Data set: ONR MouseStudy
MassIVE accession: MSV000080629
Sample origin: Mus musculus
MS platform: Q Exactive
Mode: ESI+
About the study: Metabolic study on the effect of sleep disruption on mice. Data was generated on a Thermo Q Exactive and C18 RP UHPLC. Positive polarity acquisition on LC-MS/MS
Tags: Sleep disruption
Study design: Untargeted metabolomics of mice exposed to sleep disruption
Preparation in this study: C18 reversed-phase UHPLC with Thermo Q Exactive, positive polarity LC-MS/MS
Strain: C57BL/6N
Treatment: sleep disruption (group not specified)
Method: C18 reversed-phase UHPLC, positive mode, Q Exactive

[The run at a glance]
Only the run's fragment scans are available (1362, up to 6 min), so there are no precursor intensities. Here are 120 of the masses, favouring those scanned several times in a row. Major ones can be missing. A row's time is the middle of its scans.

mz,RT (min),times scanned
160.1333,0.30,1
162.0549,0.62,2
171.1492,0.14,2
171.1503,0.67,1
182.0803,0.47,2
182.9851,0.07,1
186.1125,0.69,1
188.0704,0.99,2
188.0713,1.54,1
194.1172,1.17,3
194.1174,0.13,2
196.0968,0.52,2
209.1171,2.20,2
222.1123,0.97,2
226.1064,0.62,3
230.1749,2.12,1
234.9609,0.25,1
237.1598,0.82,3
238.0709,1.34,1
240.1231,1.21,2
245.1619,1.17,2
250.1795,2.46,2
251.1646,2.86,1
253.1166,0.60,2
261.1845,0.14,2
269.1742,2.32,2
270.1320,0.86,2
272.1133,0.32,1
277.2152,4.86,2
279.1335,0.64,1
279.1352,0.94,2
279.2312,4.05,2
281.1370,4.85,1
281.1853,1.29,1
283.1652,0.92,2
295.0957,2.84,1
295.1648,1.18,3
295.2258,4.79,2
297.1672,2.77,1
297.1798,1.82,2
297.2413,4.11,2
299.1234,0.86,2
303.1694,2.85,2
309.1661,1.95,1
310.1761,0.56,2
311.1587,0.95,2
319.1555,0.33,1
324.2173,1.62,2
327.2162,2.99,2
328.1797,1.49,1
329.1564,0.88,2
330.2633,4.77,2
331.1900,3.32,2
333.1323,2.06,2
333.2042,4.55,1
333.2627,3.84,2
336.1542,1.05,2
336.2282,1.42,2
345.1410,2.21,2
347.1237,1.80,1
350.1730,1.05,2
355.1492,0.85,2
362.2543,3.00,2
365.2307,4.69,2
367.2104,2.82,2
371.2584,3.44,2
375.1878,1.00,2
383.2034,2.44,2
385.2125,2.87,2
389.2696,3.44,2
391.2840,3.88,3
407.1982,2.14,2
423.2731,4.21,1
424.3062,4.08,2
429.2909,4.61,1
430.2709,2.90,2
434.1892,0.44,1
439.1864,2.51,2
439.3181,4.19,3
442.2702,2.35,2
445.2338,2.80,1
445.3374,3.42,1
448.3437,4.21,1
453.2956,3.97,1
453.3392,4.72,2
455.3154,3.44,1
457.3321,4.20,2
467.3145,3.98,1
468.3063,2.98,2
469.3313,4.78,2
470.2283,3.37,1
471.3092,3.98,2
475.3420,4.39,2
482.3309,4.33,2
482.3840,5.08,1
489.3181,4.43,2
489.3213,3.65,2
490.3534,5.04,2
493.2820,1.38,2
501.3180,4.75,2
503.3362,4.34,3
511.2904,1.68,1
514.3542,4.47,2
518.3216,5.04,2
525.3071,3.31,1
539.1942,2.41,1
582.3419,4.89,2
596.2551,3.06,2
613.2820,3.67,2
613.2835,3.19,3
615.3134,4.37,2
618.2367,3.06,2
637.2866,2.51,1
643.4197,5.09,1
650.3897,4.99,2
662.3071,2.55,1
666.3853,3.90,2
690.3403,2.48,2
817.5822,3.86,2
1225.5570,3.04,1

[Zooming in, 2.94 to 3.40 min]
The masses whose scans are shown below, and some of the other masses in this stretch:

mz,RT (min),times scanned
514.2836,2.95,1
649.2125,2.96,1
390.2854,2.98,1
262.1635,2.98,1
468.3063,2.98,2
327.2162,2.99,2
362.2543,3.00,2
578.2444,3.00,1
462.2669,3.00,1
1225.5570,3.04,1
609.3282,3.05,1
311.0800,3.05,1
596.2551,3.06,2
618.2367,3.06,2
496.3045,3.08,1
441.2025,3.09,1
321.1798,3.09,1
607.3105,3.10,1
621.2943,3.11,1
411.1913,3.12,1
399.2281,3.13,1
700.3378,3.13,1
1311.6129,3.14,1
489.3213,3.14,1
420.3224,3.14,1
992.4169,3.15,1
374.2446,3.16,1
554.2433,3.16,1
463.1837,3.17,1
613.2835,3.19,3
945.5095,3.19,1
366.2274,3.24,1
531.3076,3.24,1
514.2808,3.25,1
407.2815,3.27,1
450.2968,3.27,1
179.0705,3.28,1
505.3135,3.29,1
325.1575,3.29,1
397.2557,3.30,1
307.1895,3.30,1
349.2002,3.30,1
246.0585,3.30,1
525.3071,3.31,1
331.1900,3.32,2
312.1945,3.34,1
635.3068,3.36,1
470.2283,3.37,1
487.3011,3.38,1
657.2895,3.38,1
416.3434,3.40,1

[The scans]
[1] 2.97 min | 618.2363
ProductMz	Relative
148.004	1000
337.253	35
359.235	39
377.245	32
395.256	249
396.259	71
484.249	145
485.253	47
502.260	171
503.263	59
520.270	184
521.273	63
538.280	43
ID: Tentatively 3-Sulfocholyltaurine, CC(CCC(=O)NCCS(=O)(=O)O)C1CCC2C3C(O)CC4CC(OS(=O)(=O)O)CCC4(C)C3CC(O)C12C or a related isomer (C26H45NO10S2, [M+Na]+). (p = 0.52). Class: Steroids and steroid derivatives.
Fragment ions:
- 520.270 = C26H43NNaO6S+
- 538.280 = C26H45NNaO7S+
Possible structures for C26H45NO10S2 [M+Na]+ (probability):
- 3-Sulfocholyltaurine, CC(CCC(=O)NCCS(=O)(=O)O)C1CCC2C3C(O)CC4CC(OS(=O)(=O)O)CCC4(C)C3CC(O)C12C: 0.14
- CC(CCC(=O)NCCS(=O)(=O)O)C1CCC2C3C(OS(=O)(=O)O)CC4CC(O)CCC4(C)C3CC(O)C12C: 0.09
- CC(CCC(=O)NCCS(=O)(=O)O)C1CCC2C3C(OS(=O)(=O)O)C(O)C4CC(O)CCC4(C)C3CCC12C: 0.07
- other: 0.70

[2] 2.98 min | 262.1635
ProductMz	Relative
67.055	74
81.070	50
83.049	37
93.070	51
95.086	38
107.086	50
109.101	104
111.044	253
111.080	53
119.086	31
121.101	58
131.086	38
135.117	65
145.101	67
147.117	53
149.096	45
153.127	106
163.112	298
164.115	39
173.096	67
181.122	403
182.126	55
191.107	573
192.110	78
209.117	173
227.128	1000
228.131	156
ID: Likely formula C12H20O5 ([M+NH4]+, ion C12H24NO5+). (p = 0.99).
Fragment ions:
- 67.055 = C5H7+
- 81.070 = C6H9+
- 93.070 = C7H9+
- 107.086 = C8H11+
- 109.101 = C8H13+
- 111.044 = C6H7O2+
- 111.080 = C7H11O+
- 135.117 = C10H15+
- 145.101 = C11H13+
- 147.117 = C11H15+
- 149.096 = C10H13O+
- 153.127 = C10H17O+
- 163.112 = C11H15O+
- 173.096 = C12H13O+
- 181.122 = C11H17O2+
- 191.107 = C12H15O2+
- 209.117 = C12H17O3+
- 227.128 = C12H19O4+

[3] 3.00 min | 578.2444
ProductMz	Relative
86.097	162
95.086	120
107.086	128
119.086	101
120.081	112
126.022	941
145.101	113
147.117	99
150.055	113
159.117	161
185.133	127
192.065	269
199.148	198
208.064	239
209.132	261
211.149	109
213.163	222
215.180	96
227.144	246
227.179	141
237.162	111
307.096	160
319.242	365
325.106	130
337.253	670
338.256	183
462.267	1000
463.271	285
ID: Tentatively 3-Sulfocholyltaurine, CC(CCC(=O)NCCS(=O)(=O)O)C1CCC2C3C(O)CC4CC(OS(=O)(=O)O)CCC4(C)C3CC(O)C12C or a related isomer (C26H45NO10S2, [M+H-H2O]+). (p = 0.52). Class: Steroids and steroid derivatives.
Fragment ions:
- 86.097 = C5H12N+
- 95.086 = C7H11+
- 107.086 = C8H11+
- 119.086 = C9H11+
- 120.081 = C8H10N+
- 126.022 = C2H8NO3S+
- 145.101 = C11H13+
- 147.117 = C11H15+
- 150.055 = C8H8NO2+
- 159.117 = C12H15+
- 185.133 = C14H17+
- 192.065 = C10H10NO3+
- 199.148 = C15H19+
- 208.064 = C7H14NO4S+
- 209.132 = C16H17+
- 211.149 = C16H19+
- 213.163 = C16H21+
- 215.180 = C16H23+
- 227.144 = C16H19O+
- 227.179 = C17H23+
- 307.096 = C19H15O4+
- 319.242 = C24H31+
- 337.253 = C24H33O+
- 462.267 = C22H40NO9+
Possible structures (probability):
- 3-Sulfocholyltaurine, CC(CCC(=O)NCCS(=O)(=O)O)C1CCC2C3C(O)CC4CC(OS(=O)(=O)O)CCC4(C)C3CC(O)C12C as [M+H-H2O]+: 0.20
- CC(CCC(=O)NCCS(=O)(=O)O)C1CCC2C3C(OS(=O)(=O)O)CC4CC(O)CCC4(C)C3CC(O)C12C as [M+H-H2O]+: 0.07
- CC(CCC(=O)NCCS(=O)(=O)O)C1CCC2C3C(O)C=C4CC(OS(=O)(=O)O)CCC4(C)C3CCC12C as [M+H]+: 0.06
- other: 0.67

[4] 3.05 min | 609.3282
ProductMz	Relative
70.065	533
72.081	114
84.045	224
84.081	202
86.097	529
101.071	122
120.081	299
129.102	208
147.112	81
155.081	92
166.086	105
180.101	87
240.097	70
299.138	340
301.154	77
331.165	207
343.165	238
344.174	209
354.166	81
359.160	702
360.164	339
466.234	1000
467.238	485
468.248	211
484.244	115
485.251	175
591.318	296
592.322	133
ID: Likely formula C33H44N4O7 ([M+H]+, ion C33H45N4O7+). (p = 0.94). Class: Tetrapyrroles and derivatives.
Fragment ions:
- 70.065 = C4H8N+
- 72.081 = C4H10N+
- 84.045 = C4H6NO+
- 84.081 = C5H10N+
- 86.097 = C5H12N+
- 101.071 = C4H9N2O+
- 120.081 = C8H10N+
- 129.102 = C6H13N2O+
- 147.112 = C6H15N2O2+
- 155.081 = C7H11N2O2+
- 166.086 = C9H12NO2+
- 180.101 = C10H14NO2+
- 240.097 = C10H14N3O4+
- 299.138 = C17H19N2O3+
- 301.154 = C17H21N2O3+
- 331.165 = C18H23N2O4+
- 343.165 = C19H23N2O4+
- 344.174 = C22H22N3O+
- 354.166 = C16H24N3O6+
- 359.160 = C19H23N2O5+
- 466.234 = C26H32N3O5+
- 468.248 = C26H34N3O5+
- 484.244 = C26H34N3O6+
- 485.251 = C28H37O7+
- 591.318 = C33H43N4O6+

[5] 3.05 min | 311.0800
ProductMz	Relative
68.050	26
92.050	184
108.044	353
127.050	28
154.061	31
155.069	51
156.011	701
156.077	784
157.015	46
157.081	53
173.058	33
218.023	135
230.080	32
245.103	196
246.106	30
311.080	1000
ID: [M+H]+ of Sulfadimethoxine (C12H14N4O4S); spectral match. COc1cc(NS(=O)(=O)c2ccc(N)cc2)nc(OC)n1 Ambiguous: Sulfadoxine (COc1ncnc(NS(=O)(=O)c2ccc(N)cc2)c1OC) fits too.
Fragment ions:
- 92.050 = C6H6N+
- 108.044 = C6H6NO+
- 127.050 = C5H7N2O2+
- 154.061 = C6H8N3O2+
- 156.011 = C6H6NO2S+
- 156.077 = C6H10N3O2+
- 218.023 = C6H8N3O4S+
- 245.103 = C12H13N4O2+
- 311.080 = precursor

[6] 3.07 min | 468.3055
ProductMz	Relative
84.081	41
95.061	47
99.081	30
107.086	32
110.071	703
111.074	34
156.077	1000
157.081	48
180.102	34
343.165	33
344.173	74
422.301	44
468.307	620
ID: Likely formula C24H41N3O6 ([M+H]+, ion C24H42N3O6+). (p = 0.93). Class: Carboxylic acids and derivatives.
Fragment ions:
- 84.081 = C5H10N+
- 95.061 = C5H7N2+
- 110.071 = C5H8N3+
- 156.077 = C6H10N3O2+
- 422.301 = C23H40N3O4+
- 468.307 = precursor

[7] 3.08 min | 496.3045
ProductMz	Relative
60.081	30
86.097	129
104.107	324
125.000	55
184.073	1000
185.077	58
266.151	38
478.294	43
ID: Lipid PC 15:0 (C23H46NO8P, [M+H]+); chains and positions are not fixed. (p = 0.94).
Fragment ions:
- 86.097 = C5H12N+
- 104.107 = C5H14NO+
- 125.000 = C2H6O4P+
- 184.073 = C5H15NO4P+
- 478.294 = C23H45NO7P+

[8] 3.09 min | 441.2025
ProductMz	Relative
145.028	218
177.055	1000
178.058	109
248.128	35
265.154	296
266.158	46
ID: Level 2: Diferuloyl putrescine | C24H28N2O6 | [M+H]+ | COc1cc(C=CC(=O)NCCCCNC(=O)C=Cc2ccc(O)c(OC)c2)ccc1O No standard was run, so an isomer is possible.
Fragment ions:
- 145.028 = C9H5O2+
- 177.055 = C10H9O3+ feruloyl acylium
- 248.128 = C14H18NO3+
- 265.154 = C14H21N2O3+

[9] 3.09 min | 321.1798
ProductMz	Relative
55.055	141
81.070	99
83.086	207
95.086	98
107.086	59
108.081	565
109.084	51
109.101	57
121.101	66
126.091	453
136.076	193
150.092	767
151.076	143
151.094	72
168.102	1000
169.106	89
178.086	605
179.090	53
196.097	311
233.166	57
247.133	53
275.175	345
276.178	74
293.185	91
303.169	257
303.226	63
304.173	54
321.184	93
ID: Likely formula C17H24N2O4 ([M+H]+, ion C17H25N2O4+). (p = 0.91).
Fragment ions:
- 55.055 = C4H7+
- 81.070 = C6H9+
- 83.086 = C6H11+
- 95.086 = C7H11+
- 107.086 = C8H11+
- 108.081 = C7H10N+
- 109.101 = C8H13+
- 126.091 = C7H12NO+
- 136.076 = C8H10NO+
- 150.092 = C9H12NO+
- 151.076 = C9H11O2+
- 168.102 = C9H14NO2+
- 178.086 = C10H12NO2+
- 196.097 = C10H14NO3+
- 233.166 = C14H21N2O+
- 247.133 = C15H19O3+
- 275.175 = C16H23N2O2+
- 293.185 = C16H25N2O3+
- 303.169 = C17H23N2O3+
- 321.184 = precursor

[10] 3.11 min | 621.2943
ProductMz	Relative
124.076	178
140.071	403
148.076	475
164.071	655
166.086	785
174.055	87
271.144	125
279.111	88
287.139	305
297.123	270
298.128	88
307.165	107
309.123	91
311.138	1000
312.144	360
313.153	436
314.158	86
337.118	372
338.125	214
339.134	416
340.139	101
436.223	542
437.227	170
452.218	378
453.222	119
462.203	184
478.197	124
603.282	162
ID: Likely formula C33H40N4O8 ([M+H]+, ion C33H41N4O8+). (p = 0.98). Class: Tetrapyrroles and derivatives.
Fragment ions:
- 124.076 = C7H10NO+
- 140.071 = C7H10NO2+
- 148.076 = C9H10NO+
- 164.071 = C9H10NO2+
- 166.086 = C9H12NO2+
- 174.055 = C10H8NO2+
- 271.144 = C16H19N2O2+
- 287.139 = C16H19N2O3+
- 297.123 = C17H17N2O3+
- 307.165 = C16H23N2O4+
- 309.123 = C18H17N2O3+
- 311.138 = C18H19N2O3+
- 313.153 = C18H21N2O3+
- 337.118 = C19H17N2O4+
- 338.125 = C16H20NO7+
- 339.134 = C19H19N2O4+
- 436.223 = C25H30N3O4+
- 452.218 = C25H30N3O5+
- 462.203 = C26H28N3O5+
- 478.197 = C26H28N3O6+
- 603.282 = C33H39N4O7+

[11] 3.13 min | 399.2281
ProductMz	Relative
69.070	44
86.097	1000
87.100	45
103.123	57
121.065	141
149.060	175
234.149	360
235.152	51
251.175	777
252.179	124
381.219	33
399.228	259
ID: Likely formula C23H30N2O4 ([M+H]+, ion C23H31N2O4+). (p = 0.99).
Fragment ions:
- 69.070 = C5H9+
- 86.097 = C5H12N+
- 103.123 = C5H15N2+
- 121.065 = C8H9O+
- 149.060 = C9H9O2+
- 234.149 = C14H20NO2+
- 251.175 = C14H23N2O2+
- 399.228 = precursor

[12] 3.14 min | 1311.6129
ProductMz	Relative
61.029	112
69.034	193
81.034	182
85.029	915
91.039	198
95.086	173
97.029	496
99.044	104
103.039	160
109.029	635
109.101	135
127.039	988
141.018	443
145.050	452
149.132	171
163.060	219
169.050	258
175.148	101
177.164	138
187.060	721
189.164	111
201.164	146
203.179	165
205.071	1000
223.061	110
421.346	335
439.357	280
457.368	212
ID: Ion formula C61H99O30+; adduct and structure open. (p = 0.92).
Fragment ions:
- 61.029 = C2H5O2+
- 69.034 = C4H5O+
- 81.034 = C5H5O+
- 85.029 = C4H5O2+
- 91.039 = C3H7O3+
- 95.086 = C7H11+
- 97.029 = C5H5O2+
- 99.044 = C5H7O2+
- 103.039 = C4H7O3+
- 109.029 = C6H5O2+
- 109.101 = C8H13+
- 127.039 = C6H7O3+
- 141.018 = C6H5O4+
- 145.050 = C6H9O4+
- 149.132 = C11H17+
- 163.060 = C6H11O5+
- 169.050 = C8H9O4+
- 175.148 = C13H19+
- 177.164 = C13H21+
- 187.060 = C8H11O5+
- 189.164 = C14H21+
- 201.164 = C15H21+
- 203.179 = C15H23+
- 205.071 = C8H13O6+
- 223.061 = C11H11O5+
- 421.346 = C30H45O+
- 439.357 = C30H47O2+
- 457.368 = C30H49O3+

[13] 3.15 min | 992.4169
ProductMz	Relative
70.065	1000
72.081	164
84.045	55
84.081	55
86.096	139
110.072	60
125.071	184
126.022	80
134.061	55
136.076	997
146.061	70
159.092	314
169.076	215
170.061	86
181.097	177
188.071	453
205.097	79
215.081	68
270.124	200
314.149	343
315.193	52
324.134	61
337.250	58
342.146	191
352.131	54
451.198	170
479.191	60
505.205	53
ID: [M+H]+ of C50H57N9O13: Legumenin, CC(C)C1NC(=O)C2NC(=O)C(Cc3ccc(O)cc3)NC(=O)C3CCCN3C(=O)C3CC(Oc4ccc(cc4)CC(NC1=O)C(=O)NC(C(C)O)C(=O)NC(C(=O)O)Cc1cn2c2ccccc12)C(=O)N3, or an isomer much like it. (p = 0.92).
Fragment ions:
- 70.065 = C4H8N+
- 72.081 = C4H10N+
- 84.045 = C4H6NO+
- 84.081 = C5H10N+
- 86.096 = C5H12N+
- 110.072 = C5H8N3+
- 125.071 = C6H9N2O+
- 134.061 = C8H8NO+
- 136.076 = C8H10NO+
- 146.061 = C9H8NO+
- 159.092 = C10H11N2+
- 169.076 = C11H9N2+
- 181.097 = C9H13N2O2+
- 188.071 = C11H10NO2+
- 205.097 = C11H13N2O2+
- 215.081 = C12H11N2O2+
- 270.124 = C15H16N3O2+
- 324.134 = C18H18N3O3+
- 337.250 = C19H33N2O3+
Possible structures for C50H57N9O13 [M+H]+ (probability):
- Legumenin, CC(C)C1NC(=O)C2NC(=O)C(Cc3ccc(O)cc3)NC(=O)C3CCCN3C(=O)C3CC(Oc4ccc(cc4)CC(NC1=O)C(=O)NC(C(C)O)C(=O)NC(C(=O)O)Cc1cn2c2ccccc12)C(=O)N3: 0.39
- other: 0.61

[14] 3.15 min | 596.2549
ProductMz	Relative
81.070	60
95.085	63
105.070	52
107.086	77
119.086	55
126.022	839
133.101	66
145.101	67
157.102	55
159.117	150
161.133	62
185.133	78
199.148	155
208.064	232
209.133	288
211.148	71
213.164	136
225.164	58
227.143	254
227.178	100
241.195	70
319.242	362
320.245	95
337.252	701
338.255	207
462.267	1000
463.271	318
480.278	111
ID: Appears at about the same time as scan 1, and the two masses fit one molecule, C26H45NO10S2, as [M+Na]+ there and [M+H]+ here. Tentatively 3-Sulfocholyltaurine, CC(CCC(=O)NCCS(=O)(=O)O)C1CCC2C3C(O)CC4CC(OS(=O)(=O)O)CCC4(C)C3CC(O)C12C or a related isomer (C26H45NO10S2, [M+H]+). (p = 0.52). Class: Steroids and steroid derivatives.
Fragment ions:
- 81.070 = C6H9+
- 95.085 = C7H11+
- 105.070 = C8H9+
- 107.086 = C8H11+
- 119.086 = C9H11+
- 126.022 = C2H8NO3S+
- 145.101 = C11H13+
- 157.102 = C12H13+
- 159.117 = C12H15+
- 161.133 = C12H17+
- 185.133 = C14H17+
- 199.148 = C15H19+
- 208.064 = C7H14NO4S+
- 209.133 = C16H17+
- 211.148 = C16H19+
- 213.164 = C16H21+
- 225.164 = C17H21+
- 227.143 = C16H19O+
- 227.178 = C17H23+
- 241.195 = C18H25+
- 319.242 = C24H31+
- 337.252 = C24H33O+
- 480.278 = C22H42NO10+
Possible structures for C26H45NO10S2 [M+H]+ (probability):
- 3-Sulfocholyltaurine, CC(CCC(=O)NCCS(=O)(=O)O)C1CCC2C3C(O)CC4CC(OS(=O)(=O)O)CCC4(C)C3CC(O)C12C: 0.40
- CC(CCC(=O)NCCS(=O)(=O)O)C1CCC2C3C(OS(=O)(=O)O)CC4CC(O)CCC4(C)C3CC(O)C12C: 0.13
- CC(CCC(=O)NCCS(=O)(=O)O)C1CCC2C3C(OS(=O)(=O)O)C(O)C4CC(O)CCC4(C)C3CCC12C: 0.06
- other: 0.41

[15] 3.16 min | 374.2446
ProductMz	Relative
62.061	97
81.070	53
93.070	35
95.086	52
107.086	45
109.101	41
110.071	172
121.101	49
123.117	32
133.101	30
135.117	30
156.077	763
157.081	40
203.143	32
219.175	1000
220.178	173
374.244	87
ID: Likely formula C21H31N3O3 ([M+H]+, ion C21H32N3O3+). (p = 0.95). Class: Carboxylic acids and derivatives.
Fragment ions:
- 62.061 = C2H8NO+
- 81.070 = C6H9+
- 95.086 = C7H11+
- 107.086 = C8H11+
- 109.101 = C8H13+
- 110.071 = C5H8N3+
- 156.077 = C6H10N3O2+
- 219.175 = C15H23O+
- 374.244 = precursor
Possible structures for C21H31N3O3 [M+H]+ (probability):
- CC(C)(C)c1cc(CNC(Cc2cnc[nH]2)C(=O)O)cc(C(C)(C)C)c1O (in silico): 0.20
- other: 0.80

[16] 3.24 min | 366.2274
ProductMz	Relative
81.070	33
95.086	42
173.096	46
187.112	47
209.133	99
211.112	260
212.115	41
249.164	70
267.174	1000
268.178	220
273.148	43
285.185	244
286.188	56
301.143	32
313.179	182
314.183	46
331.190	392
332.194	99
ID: Likely formula C20H28O5 ([M+NH4]+, ion C20H32NO5+). (p = 0.95). Class: Prenol lipids.
Fragment ions:
- 95.086 = C7H11+
- 173.096 = C12H13O+
- 187.112 = C13H15O+
- 249.164 = C19H21+
- 267.174 = C19H23O+
- 273.148 = C17H21O3+
- 285.185 = C19H25O2+
- 313.179 = C20H25O3+
- 331.190 = C20H27O4+

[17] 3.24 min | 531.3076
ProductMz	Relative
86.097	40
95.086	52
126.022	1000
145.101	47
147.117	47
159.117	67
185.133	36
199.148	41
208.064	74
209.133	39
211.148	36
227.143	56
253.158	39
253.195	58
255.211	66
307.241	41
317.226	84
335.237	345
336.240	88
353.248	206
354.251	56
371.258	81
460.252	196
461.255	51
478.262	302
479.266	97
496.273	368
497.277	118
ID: Tentative composition C26H47N2O7S+. (p = 0.67). Class: Steroids and steroid derivatives.
Fragment ions:
- 95.086 = C7H11+
- 126.022 = C2H8NO3S+
- 145.101 = C11H13+
- 147.117 = C11H15+
- 159.117 = C12H15+
- 199.148 = C15H19+
- 208.064 = C7H14NO4S+
- 227.143 = C16H19O+
- 253.195 = C19H25+
- 255.211 = C19H27+
- 371.258 = C24H35O3+
- 460.252 = C26H38NO4S+
- 478.262 = C26H40NO5S+
- 496.273 = C26H42NO6S+
Possible structures for C26H43NO7S [M+NH4]+ (probability):
- CC(CCC(=O)NCCS(=O)(=O)O)C1CCC2C3C(=O)C(O)C4CC(O)CCC4(C)C3CCC12C (in silico): 0.14
- other: 0.86

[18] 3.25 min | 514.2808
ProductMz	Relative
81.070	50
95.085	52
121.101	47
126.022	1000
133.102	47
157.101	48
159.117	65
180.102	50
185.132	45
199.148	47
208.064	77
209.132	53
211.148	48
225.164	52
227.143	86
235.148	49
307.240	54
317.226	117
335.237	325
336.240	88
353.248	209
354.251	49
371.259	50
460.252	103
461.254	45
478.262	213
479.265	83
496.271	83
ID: [M+H]+ of C26H43NO7S; best candidate, uncertain: 7-oxo-taurodeoxycholate, CC(CCC(=O)NCCS(=O)(=O)O)C1CCC2C3C(=O)CC4CC(O)CCC4(C)C3CC(O)C12C. (p = 0.53). Class: Steroids and steroid derivatives.
Fragment ions:
- 81.070 = C6H9+
- 95.085 = C7H11+
- 126.022 = C2H8NO3S+
- 157.101 = C12H13+
- 159.117 = C12H15+
- 180.102 = C10H14NO2+
- 185.132 = C14H17+
- 199.148 = C15H19+
- 208.064 = C7H14NO4S+
- 209.132 = C16H17+
- 211.148 = C16H19+
- 225.164 = C17H21+
- 227.143 = C16H19O+
- 235.148 = C18H19+
- 317.226 = C24H29+
- 335.237 = C24H31O+
- 353.248 = C24H33O2+
- 371.259 = C24H35O3+
- 460.252 = C26H38NO4S+
- 478.262 = C26H40NO5S+
- 496.271 = C26H42NO6S+
Possible structures for C26H43NO7S [M+H]+ (probability):
- 7-oxo-taurodeoxycholate, CC(CCC(=O)NCCS(=O)(=O)O)C1CCC2C3C(=O)CC4CC(O)CCC4(C)C3CC(O)C12C: 0.53
- other: 0.47

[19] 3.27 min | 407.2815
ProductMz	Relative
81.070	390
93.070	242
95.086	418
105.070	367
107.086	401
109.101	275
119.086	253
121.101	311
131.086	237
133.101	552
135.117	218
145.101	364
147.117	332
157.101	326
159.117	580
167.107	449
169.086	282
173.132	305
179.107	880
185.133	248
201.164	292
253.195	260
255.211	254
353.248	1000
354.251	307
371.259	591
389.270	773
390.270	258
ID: Likely formula C24H38O5 ([M+H]+, ion C24H39O5+). (p = 0.98).
Fragment ions:
- 81.070 = C6H9+
- 93.070 = C7H9+
- 95.086 = C7H11+
- 105.070 = C8H9+
- 107.086 = C8H11+
- 109.101 = C8H13+
- 119.086 = C9H11+
- 131.086 = C10H11+
- 135.117 = C10H15+
- 145.101 = C11H13+
- 147.117 = C11H15+
- 157.101 = C12H13+
- 159.117 = C12H15+
- 167.107 = C10H15O2+
- 169.086 = C9H13O3+
- 173.132 = C13H17+
- 179.107 = C11H15O2+
- 185.133 = C14H17+
- 201.164 = C15H21+
- 255.211 = C19H27+
- 353.248 = C24H33O2+
- 371.259 = C24H35O3+
- 389.270 = C24H37O4+

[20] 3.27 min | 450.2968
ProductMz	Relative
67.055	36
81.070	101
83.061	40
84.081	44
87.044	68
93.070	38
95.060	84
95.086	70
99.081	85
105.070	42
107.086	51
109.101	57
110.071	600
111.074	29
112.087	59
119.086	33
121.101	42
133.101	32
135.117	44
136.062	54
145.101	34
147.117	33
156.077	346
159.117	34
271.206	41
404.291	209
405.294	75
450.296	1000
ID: Level 3: related to the [M+H]+ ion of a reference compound, CC12CCC(O)CC1CCC1C2C(O)CC2(C)C1CCC2(O)C(CO)NC(Cc1cnc[nH]1)C(=O)O, with -C3H4O (-56.0262 Da). So [M+H]+ of C24H39N3O5. The formula is firmer than the structure.
Fragment ions:
- 81.070 = C6H9+
- 83.061 = C4H7N2+
- 93.070 = C7H9+
- 95.060 = C5H7N2+
- 95.086 = C7H11+
- 105.070 = C8H9+
- 107.086 = C8H11+
- 109.101 = C8H13+
- 110.071 = C5H8N3+
- 112.087 = C5H10N3+
- 119.086 = C9H11+
- 135.117 = C10H15+
- 145.101 = C11H13+
- 147.117 = C11H15+
- 156.077 = C6H10N3O2+
- 159.117 = C12H15+
- 404.291 = C23H38N3O3+
- 450.296 = precursor

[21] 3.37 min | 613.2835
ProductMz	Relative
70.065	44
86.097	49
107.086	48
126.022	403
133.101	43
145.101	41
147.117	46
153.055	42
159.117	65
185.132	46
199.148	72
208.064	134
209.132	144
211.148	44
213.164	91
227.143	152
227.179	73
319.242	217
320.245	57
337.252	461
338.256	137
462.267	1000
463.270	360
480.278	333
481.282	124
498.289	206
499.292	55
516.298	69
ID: Tentatively 3-Sulfocholyltaurine, CC(CCC(=O)NCCS(=O)(=O)O)C1CCC2C3C(O)CC4CC(OS(=O)(=O)O)CCC4(C)C3CC(O)C12C or a related isomer (C26H45NO10S2, [M+NH4]+). (p = 0.52). Class: Steroids and steroid derivatives.
Fragment ions:
- 70.065 = C4H8N+
- 86.097 = C5H12N+
- 107.086 = C8H11+
- 126.022 = C2H8NO3S+
- 145.101 = C11H13+
- 147.117 = C11H15+
- 153.055 = C8H9O3+
- 159.117 = C12H15+
- 185.132 = C14H17+
- 199.148 = C15H19+
- 208.064 = C7H14NO4S+
- 211.148 = C16H19+
- 213.164 = C16H21+
- 227.143 = C16H19O+
- 227.179 = C17H23+
- 462.267 = C22H40NO9+
- 480.278 = C22H42NO10+
- 498.289 = C23H48NO6S2+
- 516.298 = C26H46NO7S+
Possible structures for C26H45NO10S2 [M+NH4]+ (probability):
- 3-Sulfocholyltaurine, CC(CCC(=O)NCCS(=O)(=O)O)C1CCC2C3C(O)CC4CC(OS(=O)(=O)O)CCC4(C)C3CC(O)C12C: 0.28
- CC(CCC(=O)NCCS(=O)(=O)O)C1CCC2C3C(OS(=O)(=O)O)CC4CC(O)CCC4(C)C3CC(O)C12C: 0.14
- CC(CCC(=O)NCCS(=O)(=O)O)C1CCC2C3C(O)CC4CC(O)CCC4(C)C3CC(OS(=O)(=O)O)C12C (in silico): 0.03
- other: 0.55

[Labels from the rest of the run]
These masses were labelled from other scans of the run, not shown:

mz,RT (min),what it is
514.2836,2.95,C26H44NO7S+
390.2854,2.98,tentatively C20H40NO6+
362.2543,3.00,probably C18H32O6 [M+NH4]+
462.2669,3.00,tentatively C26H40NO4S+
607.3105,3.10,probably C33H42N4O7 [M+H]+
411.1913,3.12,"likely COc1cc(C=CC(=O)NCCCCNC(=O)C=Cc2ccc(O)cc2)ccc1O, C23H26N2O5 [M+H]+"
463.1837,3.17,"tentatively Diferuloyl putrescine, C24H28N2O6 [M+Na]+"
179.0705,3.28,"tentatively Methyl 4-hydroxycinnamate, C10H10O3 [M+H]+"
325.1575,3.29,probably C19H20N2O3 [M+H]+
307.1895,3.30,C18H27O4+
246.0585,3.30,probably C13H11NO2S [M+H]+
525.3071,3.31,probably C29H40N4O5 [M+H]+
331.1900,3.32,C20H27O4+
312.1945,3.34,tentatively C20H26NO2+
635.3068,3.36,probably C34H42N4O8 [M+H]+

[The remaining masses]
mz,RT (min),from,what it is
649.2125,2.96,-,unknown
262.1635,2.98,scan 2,probably C12H20O5 [M+NH4]+
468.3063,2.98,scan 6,probably C24H41N3O6 [M+H]+
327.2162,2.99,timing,probably [M+H-H2O]+ of the molecule that gives 362.2543 (C18H32O6)
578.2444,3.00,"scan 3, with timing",probably [M+H-H2O]+ of the molecule that gives 596.2551 (tentatively 3-Sulfocholyltaurine or an isomer)
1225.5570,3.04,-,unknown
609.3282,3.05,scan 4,probably C33H44N4O7 [M+H]+
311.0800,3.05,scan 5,"putatively Sulfadimethoxine or an isomer, C12H14N4O4S [M+H]+, often an added standard"
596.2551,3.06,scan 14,"tentatively 3-Sulfocholyltaurine or an isomer, C26H45NO10S2 [M+H]+"
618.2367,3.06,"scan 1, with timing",probably [M+Na]+ of the molecule that gives 596.2551 (tentatively 3-Sulfocholyltaurine or an isomer)
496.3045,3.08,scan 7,"PC 15:0, C23H46NO8P [M+H]+"
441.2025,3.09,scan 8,"putatively Diferuloyl putrescine, C24H28N2O6 [M+H]+"
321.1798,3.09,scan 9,probably C17H24N2O4 [M+H]+
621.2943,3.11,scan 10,probably C33H40N4O8 [M+H]+
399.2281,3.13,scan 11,probably C23H30N2O4 [M+H]+
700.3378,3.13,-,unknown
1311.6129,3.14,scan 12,C61H99O30+
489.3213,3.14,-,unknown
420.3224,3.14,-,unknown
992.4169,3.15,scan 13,"Legumenin or an isomer, C50H57N9O13 [M+H]+"
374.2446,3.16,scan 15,probably C21H31N3O3 [M+H]+
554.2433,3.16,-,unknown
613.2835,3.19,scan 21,"tentatively 3-Sulfocholyltaurine or an isomer, C26H45NO10S2 [M+NH4]+"
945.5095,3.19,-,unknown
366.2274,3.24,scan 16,probably C20H28O5 [M+NH4]+
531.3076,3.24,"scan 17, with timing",probably [M+NH4]+ of the molecule that gives 514.2808 (tentatively 7-oxo-taurodeoxycholate)
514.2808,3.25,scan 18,"tentatively 7-oxo-taurodeoxycholate, C26H43NO7S [M+H]+"
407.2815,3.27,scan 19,probably C24H38O5 [M+H]+
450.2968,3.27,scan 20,probably C24H39N3O5 [M+H]+
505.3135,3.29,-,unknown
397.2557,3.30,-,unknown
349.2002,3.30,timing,probably [M+H]+ of the molecule that gives 366.2274 (C20H28O5)
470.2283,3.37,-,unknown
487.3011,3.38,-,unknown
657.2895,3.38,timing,probably [M+Na]+ of the molecule that gives 635.3068 (C34H42N4O8)
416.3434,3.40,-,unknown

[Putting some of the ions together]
- At 3.00 min, 2 masses probably come from one molecule, C18H32O6: 362.2543 [M+NH4]+ and 327.2162 [M+H-H2O]+.
- At 3.06 min, 3 masses probably come from one molecule, tentatively 3-Sulfocholyltaurine or an isomer (C26H45NO10S2): 596.2551 [M+H]+, 618.2367 [M+Na]+ and 578.2444 [M+H-H2O]+.
- At 3.24 min, 2 masses probably come from one molecule, C20H28O5: 366.2274 [M+NH4]+ and 349.2002 [M+H]+.
- At 3.25 min, 2 masses probably come from one molecule, tentatively 7-oxo-taurodeoxycholate (C26H43NO7S): 514.2808 [M+H]+ and 531.3076 [M+NH4]+.
- At 3.36 min, 2 masses probably come from one molecule, C34H42N4O8: 635.3068 [M+H]+ and 657.2895 [M+Na]+.